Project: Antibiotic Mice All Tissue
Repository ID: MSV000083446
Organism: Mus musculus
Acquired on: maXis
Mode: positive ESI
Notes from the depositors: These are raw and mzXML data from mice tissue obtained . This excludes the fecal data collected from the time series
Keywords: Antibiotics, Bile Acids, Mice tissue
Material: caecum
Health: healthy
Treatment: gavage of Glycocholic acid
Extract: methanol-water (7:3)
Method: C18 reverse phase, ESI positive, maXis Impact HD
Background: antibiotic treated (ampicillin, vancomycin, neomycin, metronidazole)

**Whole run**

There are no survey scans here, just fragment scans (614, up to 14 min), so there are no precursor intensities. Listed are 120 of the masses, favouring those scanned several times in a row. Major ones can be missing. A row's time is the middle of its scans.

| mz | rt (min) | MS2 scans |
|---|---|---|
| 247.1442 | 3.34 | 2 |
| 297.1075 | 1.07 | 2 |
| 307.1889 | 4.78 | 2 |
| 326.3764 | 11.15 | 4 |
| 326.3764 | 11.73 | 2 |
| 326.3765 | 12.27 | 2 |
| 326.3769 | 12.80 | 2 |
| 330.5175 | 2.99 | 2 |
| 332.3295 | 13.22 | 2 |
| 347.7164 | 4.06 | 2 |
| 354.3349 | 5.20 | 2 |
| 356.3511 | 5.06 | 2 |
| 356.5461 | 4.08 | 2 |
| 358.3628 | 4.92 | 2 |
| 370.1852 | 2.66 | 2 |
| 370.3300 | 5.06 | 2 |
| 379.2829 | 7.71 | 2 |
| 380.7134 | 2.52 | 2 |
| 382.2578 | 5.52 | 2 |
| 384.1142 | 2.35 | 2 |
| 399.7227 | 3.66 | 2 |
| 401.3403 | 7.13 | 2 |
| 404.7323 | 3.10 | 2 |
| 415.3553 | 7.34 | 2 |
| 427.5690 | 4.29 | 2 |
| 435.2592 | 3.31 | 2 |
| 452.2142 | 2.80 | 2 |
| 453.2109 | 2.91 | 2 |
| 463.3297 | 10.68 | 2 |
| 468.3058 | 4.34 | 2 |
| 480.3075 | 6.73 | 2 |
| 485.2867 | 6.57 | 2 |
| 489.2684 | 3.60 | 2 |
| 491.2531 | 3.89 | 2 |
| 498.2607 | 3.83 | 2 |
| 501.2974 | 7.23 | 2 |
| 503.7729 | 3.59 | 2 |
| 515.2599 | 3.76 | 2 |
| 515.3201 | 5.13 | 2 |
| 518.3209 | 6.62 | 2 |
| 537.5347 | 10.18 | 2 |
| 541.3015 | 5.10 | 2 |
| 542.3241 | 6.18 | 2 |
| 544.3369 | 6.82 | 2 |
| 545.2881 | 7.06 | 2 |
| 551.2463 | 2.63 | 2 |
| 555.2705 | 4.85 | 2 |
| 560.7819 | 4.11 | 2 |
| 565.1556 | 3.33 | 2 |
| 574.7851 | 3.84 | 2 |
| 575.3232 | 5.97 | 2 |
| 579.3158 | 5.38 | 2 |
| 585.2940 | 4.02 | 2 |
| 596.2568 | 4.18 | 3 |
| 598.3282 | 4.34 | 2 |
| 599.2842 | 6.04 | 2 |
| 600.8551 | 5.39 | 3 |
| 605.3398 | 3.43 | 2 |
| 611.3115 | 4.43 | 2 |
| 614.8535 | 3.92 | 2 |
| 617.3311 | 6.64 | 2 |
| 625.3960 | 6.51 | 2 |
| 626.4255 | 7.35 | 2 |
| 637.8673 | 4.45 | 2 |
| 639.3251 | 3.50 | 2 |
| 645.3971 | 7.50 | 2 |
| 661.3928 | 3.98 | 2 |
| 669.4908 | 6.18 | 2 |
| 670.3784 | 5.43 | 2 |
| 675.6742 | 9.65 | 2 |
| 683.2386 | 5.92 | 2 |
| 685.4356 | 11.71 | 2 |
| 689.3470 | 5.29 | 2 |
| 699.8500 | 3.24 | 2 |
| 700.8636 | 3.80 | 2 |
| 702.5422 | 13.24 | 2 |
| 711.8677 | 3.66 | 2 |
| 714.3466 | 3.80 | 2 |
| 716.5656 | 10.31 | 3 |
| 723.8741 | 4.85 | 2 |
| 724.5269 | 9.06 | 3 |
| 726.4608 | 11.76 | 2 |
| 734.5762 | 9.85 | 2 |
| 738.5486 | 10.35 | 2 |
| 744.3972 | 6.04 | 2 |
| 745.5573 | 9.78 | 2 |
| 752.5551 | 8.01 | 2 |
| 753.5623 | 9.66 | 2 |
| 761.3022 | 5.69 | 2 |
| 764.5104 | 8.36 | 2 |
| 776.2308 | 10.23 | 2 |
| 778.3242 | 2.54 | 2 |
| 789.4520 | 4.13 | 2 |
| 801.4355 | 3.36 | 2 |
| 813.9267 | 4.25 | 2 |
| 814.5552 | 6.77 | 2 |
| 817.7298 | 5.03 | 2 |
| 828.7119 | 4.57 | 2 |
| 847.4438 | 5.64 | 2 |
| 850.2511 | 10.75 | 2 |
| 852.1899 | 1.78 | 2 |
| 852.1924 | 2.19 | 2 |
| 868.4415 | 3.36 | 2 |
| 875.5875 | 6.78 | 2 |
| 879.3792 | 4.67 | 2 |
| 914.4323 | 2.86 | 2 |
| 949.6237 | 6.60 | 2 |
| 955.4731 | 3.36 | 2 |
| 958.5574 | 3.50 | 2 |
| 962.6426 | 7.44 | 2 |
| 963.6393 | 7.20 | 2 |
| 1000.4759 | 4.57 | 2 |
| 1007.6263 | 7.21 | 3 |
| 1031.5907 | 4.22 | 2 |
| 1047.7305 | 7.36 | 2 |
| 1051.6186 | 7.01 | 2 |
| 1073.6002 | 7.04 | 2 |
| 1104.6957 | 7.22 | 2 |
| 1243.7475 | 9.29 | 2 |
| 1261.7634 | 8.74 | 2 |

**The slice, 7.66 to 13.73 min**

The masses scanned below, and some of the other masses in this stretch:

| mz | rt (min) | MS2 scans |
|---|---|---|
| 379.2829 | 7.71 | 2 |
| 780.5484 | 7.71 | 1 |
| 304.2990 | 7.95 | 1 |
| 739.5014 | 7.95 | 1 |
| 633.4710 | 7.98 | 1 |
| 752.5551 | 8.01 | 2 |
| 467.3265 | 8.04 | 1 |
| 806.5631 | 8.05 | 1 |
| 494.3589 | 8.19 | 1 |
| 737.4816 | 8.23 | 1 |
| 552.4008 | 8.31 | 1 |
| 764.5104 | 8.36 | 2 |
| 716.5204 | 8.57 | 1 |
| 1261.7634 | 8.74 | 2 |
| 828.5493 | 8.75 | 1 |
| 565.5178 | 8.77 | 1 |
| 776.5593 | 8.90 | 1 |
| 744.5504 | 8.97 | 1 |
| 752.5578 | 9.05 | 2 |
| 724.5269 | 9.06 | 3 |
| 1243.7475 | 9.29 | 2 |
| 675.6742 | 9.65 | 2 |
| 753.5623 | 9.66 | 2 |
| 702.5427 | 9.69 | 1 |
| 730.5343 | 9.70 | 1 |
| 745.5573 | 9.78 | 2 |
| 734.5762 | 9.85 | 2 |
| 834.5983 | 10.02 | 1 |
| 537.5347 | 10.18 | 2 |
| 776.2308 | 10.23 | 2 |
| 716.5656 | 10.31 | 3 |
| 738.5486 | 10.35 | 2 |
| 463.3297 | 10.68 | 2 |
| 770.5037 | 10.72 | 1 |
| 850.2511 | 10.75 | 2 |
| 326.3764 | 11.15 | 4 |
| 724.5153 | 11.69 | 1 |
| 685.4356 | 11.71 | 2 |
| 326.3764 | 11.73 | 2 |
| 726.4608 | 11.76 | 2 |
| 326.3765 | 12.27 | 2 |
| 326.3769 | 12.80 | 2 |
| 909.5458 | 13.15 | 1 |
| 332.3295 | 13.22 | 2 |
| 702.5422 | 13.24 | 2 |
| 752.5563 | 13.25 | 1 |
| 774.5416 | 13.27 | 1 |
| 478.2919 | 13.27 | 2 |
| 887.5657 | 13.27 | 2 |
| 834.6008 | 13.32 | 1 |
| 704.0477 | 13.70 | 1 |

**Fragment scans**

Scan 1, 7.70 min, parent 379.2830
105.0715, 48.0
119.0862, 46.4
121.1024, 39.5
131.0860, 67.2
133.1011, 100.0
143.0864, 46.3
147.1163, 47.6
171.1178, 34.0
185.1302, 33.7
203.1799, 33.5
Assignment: Likely formula C23H38O4 ([M+H]+, ion C23H39O4+). Confidence 0.94.
Annotated peaks: 119.0862 C9H11+; 131.0860 C10H11+; 133.1011 C10H13+; 143.0864 C11H11+; 147.1163 C11H15+; 171.1178 C13H15+; 203.1799 C15H23+

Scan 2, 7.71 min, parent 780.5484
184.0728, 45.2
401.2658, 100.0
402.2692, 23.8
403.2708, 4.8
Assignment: Likely formula C44H78NO8P ([M+H]+, ion C44H79NO8P+). Confidence 0.93.
Annotated peaks: 184.0728 C5H15NO4P+; 401.2658 C18H42O7P+

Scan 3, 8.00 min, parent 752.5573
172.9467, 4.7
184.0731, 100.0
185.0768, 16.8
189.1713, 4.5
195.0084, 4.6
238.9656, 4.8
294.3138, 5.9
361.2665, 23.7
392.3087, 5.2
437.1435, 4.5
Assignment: Level 4: C43H79NO7P+.
Annotated peaks: 184.0731 C5H15NO4P+; 294.3138 C20H40N+

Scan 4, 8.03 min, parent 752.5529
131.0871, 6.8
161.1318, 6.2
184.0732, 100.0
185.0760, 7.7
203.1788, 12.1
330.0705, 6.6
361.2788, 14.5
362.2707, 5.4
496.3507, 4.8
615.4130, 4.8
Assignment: Formula only (level 4): ion C43H79NO7P+; adduct uncertain.
Annotated peaks: 161.1318 C12H17+; 184.0732 C5H15NO4P+; 203.1788 C15H23+; 362.2707 C22H36NO3+

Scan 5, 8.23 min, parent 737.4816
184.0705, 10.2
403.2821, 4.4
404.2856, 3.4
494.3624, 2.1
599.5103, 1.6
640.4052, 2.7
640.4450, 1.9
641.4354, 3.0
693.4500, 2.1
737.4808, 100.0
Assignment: Formula only (level 4): C40H62FN8O2P, [M+H]+.
Annotated peaks: 640.4052 C35H54FN6O2P+•; 640.4450 C35H59N7O2P+; 737.4808 C40H63FN8O2P+ (precursor)

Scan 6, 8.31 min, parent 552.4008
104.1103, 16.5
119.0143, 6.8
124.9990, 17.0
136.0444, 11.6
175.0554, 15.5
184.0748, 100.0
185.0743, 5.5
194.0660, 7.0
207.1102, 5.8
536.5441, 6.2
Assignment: Likely formula C28H58NO7P ([M+H]+, ion C28H59NO7P+). Confidence 0.97.
Annotated peaks: 124.9990 C2H6O4P+; 184.0748 C12H10NO+

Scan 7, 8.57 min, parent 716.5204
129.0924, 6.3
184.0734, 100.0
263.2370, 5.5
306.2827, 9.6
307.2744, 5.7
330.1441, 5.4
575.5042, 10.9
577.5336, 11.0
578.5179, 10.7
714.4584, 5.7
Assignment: The ion is C39H75NO8P+. Confidence 0.98. Likely class: Glycerophospholipids.
Annotated peaks: 184.0734 C5H15NO4P+; 263.2370 C18H31O+; 575.5042 C37H67O4+

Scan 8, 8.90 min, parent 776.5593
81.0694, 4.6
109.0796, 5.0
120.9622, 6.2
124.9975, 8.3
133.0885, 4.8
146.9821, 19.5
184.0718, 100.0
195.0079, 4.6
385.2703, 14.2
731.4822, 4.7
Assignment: Best ion formula, uncertain: C45H79NO7P+. A better scan would help confirm this.

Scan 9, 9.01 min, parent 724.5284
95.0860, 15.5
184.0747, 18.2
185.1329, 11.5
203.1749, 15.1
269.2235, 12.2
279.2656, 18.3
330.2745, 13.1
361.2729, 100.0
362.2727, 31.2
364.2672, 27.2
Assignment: The ion is C41H75NO7P+. Confidence 1.00.
Annotated peaks: 95.0860 C7H11+; 184.0747 C12H10NO+; 185.1329 C14H17+; 361.2729 C23H37O3+

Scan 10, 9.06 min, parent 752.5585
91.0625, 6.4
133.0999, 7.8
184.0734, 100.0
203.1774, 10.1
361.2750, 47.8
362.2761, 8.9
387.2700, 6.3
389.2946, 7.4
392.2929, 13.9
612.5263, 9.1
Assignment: Best ion formula, uncertain: C43H79NO7P+. Confidence 0.80. Likely class: Glycerophospholipids.
Annotated peaks: 184.0734 C5H15NO4P+; 361.2750 C23H37O3+; 387.2700 C28H35O+

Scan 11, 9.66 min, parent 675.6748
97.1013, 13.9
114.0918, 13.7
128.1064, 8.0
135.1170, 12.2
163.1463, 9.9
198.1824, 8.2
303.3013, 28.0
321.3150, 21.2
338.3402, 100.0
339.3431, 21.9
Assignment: The ion is C44H87N2O2+. Confidence 0.99. Likely class: Fatty Acyls.
Annotated peaks: 97.1013 C7H13+; 114.0918 C6H12NO+; 128.1064 C7H14NO+; 135.1170 C10H15+; 303.3013 C17H39N2O2+; 321.3150 C22H41O+; 338.3402 C22H44NO+

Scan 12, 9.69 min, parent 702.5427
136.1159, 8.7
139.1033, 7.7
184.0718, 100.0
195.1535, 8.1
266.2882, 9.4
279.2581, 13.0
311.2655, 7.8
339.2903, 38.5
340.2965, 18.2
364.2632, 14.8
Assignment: Best ion formula, uncertain: C39H77NO7P+.

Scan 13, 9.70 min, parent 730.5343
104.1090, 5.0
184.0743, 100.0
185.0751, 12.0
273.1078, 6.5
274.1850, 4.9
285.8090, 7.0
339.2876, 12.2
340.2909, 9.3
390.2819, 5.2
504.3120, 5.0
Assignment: [M+H]+ of PC 32:2, C40H76NO8P (rule-based lipid annotation).
Annotated peaks: 184.0743 C5H15NO4P+; 339.2876 C21H39O3+

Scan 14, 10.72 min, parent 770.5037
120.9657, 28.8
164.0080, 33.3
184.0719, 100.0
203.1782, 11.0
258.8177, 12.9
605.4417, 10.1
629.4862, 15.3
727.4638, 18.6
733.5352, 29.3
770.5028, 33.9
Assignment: Precursor loses C2H8NO4P to 629.4862.

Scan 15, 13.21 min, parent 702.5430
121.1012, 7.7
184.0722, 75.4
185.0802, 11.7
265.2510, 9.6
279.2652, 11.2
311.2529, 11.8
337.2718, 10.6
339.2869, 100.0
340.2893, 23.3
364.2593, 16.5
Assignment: The ion is C39H77NO7P+.

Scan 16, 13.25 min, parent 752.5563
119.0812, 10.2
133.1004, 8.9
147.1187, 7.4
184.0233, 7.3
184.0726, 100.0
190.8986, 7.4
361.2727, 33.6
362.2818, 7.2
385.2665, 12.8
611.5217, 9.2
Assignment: Best ion formula, uncertain: C43H79NO7P+. Confidence 0.76. Likely class: Glycerophospholipids.
Annotated peaks: 133.1004 C10H13+; 184.0726 C5H15NO4P+; 361.2727 C23H37O3+; 362.2818 C19H41NO3P+

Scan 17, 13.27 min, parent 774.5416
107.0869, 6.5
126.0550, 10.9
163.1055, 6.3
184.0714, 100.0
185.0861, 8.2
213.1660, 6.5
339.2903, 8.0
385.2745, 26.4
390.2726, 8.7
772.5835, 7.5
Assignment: The ion is C45H77NO7P+.

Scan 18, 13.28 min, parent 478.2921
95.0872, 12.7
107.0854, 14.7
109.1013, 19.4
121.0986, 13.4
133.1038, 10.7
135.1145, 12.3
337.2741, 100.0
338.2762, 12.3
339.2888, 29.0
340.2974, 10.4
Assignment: Level 3: LPE 18:2 | C23H44NO7P | [M+H]+. Double-bond position and branching are not determined.
Annotated peaks: 107.0854 C8H11+; 109.1013 C8H13+; 337.2741 C21H37O3+; 339.2888 C21H39O3+

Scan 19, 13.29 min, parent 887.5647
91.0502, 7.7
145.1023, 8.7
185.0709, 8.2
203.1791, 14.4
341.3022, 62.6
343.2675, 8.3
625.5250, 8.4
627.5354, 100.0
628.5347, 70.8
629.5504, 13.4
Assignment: Likely formula C47H83O13P ([M+H]+, ion C47H84O13P+). Confidence 0.95.
Annotated peaks: 203.1791 C15H23+; 627.5354 C41H71O4+; 629.5504 C41H73O4+

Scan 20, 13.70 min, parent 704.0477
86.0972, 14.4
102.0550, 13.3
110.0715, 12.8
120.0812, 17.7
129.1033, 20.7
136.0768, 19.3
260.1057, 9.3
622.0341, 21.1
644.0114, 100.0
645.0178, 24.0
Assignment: By mass alone: 120.0812 C8H10N+, 102.0550 C4H8NO2+, 86.0972 C5H12N+. Commonly read as 120.0812 (phenylalanine immonium), though other structures fit.

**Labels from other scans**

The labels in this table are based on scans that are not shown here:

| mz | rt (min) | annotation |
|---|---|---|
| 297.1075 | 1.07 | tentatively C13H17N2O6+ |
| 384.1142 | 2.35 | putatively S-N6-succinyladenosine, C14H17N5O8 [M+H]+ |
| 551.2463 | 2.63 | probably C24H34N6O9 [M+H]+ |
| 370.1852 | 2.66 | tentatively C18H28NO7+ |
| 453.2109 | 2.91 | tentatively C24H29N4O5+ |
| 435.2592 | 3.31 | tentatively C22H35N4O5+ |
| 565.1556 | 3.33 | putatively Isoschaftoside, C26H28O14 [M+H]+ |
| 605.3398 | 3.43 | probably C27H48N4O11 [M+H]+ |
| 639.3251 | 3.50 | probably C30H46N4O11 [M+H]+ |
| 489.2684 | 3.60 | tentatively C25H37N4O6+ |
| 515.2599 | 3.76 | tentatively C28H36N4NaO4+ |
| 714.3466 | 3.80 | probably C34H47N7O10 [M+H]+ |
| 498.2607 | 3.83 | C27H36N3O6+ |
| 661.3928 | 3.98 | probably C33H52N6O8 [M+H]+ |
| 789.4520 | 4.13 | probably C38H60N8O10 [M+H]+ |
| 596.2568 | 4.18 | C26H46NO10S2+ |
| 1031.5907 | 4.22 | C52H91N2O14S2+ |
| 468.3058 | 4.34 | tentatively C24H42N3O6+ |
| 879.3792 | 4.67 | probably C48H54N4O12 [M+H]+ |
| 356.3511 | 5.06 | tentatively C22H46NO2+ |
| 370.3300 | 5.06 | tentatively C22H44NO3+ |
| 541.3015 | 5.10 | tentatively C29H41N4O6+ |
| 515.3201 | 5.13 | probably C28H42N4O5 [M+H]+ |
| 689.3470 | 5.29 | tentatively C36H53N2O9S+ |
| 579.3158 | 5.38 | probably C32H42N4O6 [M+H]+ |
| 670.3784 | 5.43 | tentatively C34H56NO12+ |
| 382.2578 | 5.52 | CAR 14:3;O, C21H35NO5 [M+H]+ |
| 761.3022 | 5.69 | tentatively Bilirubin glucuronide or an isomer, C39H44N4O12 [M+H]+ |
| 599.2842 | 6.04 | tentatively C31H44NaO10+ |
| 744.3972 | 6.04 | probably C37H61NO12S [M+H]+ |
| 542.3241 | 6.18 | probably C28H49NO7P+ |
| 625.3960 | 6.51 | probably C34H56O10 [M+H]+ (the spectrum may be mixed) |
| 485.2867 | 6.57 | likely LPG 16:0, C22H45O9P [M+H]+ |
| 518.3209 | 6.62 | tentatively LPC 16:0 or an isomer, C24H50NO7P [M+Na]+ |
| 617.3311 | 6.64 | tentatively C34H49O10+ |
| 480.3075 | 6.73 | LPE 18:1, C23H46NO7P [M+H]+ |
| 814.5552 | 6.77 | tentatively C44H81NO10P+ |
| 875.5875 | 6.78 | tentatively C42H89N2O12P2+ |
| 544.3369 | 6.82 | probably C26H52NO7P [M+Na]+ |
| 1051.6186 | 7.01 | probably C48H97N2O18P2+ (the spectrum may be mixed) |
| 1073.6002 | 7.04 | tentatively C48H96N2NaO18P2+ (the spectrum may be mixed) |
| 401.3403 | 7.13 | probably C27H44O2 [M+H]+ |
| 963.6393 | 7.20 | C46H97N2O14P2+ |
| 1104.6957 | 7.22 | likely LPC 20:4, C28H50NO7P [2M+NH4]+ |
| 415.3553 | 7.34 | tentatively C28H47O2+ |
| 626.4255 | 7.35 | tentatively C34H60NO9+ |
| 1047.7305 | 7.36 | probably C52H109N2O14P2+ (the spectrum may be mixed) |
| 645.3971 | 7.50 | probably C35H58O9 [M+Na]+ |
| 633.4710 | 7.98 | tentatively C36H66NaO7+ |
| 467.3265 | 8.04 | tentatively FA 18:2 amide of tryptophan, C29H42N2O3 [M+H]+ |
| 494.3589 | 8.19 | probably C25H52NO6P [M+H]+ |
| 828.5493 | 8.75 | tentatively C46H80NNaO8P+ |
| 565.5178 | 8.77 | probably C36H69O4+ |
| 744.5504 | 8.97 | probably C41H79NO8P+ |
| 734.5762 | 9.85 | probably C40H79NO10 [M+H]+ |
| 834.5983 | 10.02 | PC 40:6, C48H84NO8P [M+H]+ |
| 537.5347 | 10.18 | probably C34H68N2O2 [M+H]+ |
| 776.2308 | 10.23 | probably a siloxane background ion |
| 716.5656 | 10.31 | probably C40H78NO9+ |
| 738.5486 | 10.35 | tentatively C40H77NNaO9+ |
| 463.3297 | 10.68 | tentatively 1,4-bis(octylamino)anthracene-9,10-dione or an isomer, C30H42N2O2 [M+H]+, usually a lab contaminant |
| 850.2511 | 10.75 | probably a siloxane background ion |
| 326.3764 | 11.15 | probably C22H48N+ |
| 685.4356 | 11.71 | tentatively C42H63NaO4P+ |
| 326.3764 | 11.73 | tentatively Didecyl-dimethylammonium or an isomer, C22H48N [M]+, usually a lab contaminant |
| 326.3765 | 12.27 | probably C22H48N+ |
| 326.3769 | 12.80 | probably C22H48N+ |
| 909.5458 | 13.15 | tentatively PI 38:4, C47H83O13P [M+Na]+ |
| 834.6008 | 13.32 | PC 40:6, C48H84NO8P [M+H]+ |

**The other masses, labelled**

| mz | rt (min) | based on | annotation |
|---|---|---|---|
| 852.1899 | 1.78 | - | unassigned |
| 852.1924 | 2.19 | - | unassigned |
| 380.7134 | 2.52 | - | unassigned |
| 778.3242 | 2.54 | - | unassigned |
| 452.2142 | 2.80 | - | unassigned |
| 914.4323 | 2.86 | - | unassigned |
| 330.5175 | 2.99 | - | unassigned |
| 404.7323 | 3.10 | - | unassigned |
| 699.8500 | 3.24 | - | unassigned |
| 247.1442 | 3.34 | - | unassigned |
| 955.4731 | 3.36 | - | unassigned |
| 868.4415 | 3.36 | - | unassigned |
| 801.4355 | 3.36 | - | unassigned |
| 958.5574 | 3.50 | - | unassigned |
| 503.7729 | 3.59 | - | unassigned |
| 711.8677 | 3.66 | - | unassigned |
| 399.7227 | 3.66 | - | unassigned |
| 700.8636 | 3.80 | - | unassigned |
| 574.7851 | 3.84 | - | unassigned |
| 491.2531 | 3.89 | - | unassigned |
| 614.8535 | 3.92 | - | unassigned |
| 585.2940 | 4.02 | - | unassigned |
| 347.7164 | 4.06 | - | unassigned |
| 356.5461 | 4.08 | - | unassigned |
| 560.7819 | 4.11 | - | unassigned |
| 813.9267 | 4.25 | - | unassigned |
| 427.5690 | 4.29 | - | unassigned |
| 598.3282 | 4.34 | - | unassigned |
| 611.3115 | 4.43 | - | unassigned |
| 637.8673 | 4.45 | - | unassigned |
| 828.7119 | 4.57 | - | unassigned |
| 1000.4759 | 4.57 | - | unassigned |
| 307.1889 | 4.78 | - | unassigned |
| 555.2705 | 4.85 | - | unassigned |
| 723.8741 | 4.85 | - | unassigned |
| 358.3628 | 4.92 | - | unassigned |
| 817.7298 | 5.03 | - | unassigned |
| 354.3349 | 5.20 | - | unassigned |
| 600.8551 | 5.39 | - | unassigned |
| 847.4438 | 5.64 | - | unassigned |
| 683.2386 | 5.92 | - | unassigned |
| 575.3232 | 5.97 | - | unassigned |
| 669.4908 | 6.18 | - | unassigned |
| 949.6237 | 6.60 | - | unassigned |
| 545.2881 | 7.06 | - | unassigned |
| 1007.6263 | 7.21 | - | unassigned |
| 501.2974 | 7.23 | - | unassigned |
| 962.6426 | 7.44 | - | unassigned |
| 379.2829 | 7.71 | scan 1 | probably C23H38O4 [M+H]+ |
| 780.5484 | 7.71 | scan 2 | probably C44H78NO8P [M+H]+ |
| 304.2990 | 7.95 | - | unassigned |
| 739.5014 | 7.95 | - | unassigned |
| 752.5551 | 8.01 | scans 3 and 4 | C43H79NO7P+ |
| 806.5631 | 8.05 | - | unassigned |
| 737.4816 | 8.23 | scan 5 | probably C40H62FN8O2P [M+H]+ |
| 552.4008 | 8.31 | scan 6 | probably C28H58NO7P [M+H]+ |
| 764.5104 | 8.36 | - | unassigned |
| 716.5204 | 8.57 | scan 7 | C39H75NO8P+ |
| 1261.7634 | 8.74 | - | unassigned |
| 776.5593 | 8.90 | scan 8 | tentatively C45H79NO7P+ |
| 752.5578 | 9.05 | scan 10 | tentatively C43H79NO7P+ |
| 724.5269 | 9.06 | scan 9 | C41H75NO7P+ |
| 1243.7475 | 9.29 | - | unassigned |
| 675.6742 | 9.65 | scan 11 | C44H87N2O2+ |
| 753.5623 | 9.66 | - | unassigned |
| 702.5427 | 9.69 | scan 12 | tentatively C39H77NO7P+ |
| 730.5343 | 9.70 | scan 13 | PC 32:2, C40H76NO8P [M+H]+ |
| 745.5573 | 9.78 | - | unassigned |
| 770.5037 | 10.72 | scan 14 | unassigned |
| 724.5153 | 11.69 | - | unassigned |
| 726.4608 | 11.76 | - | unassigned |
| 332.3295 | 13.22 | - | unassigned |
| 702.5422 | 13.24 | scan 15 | probably C39H77NO7P+ |
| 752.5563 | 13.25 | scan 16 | tentatively C43H79NO7P+ |
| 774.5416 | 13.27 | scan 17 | probably C45H77NO7P+ |
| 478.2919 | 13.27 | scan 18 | LPE 18:2, C23H44NO7P [M+H]+ |
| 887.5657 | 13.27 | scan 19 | probably C47H83O13P [M+H]+ |
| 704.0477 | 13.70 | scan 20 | unassigned |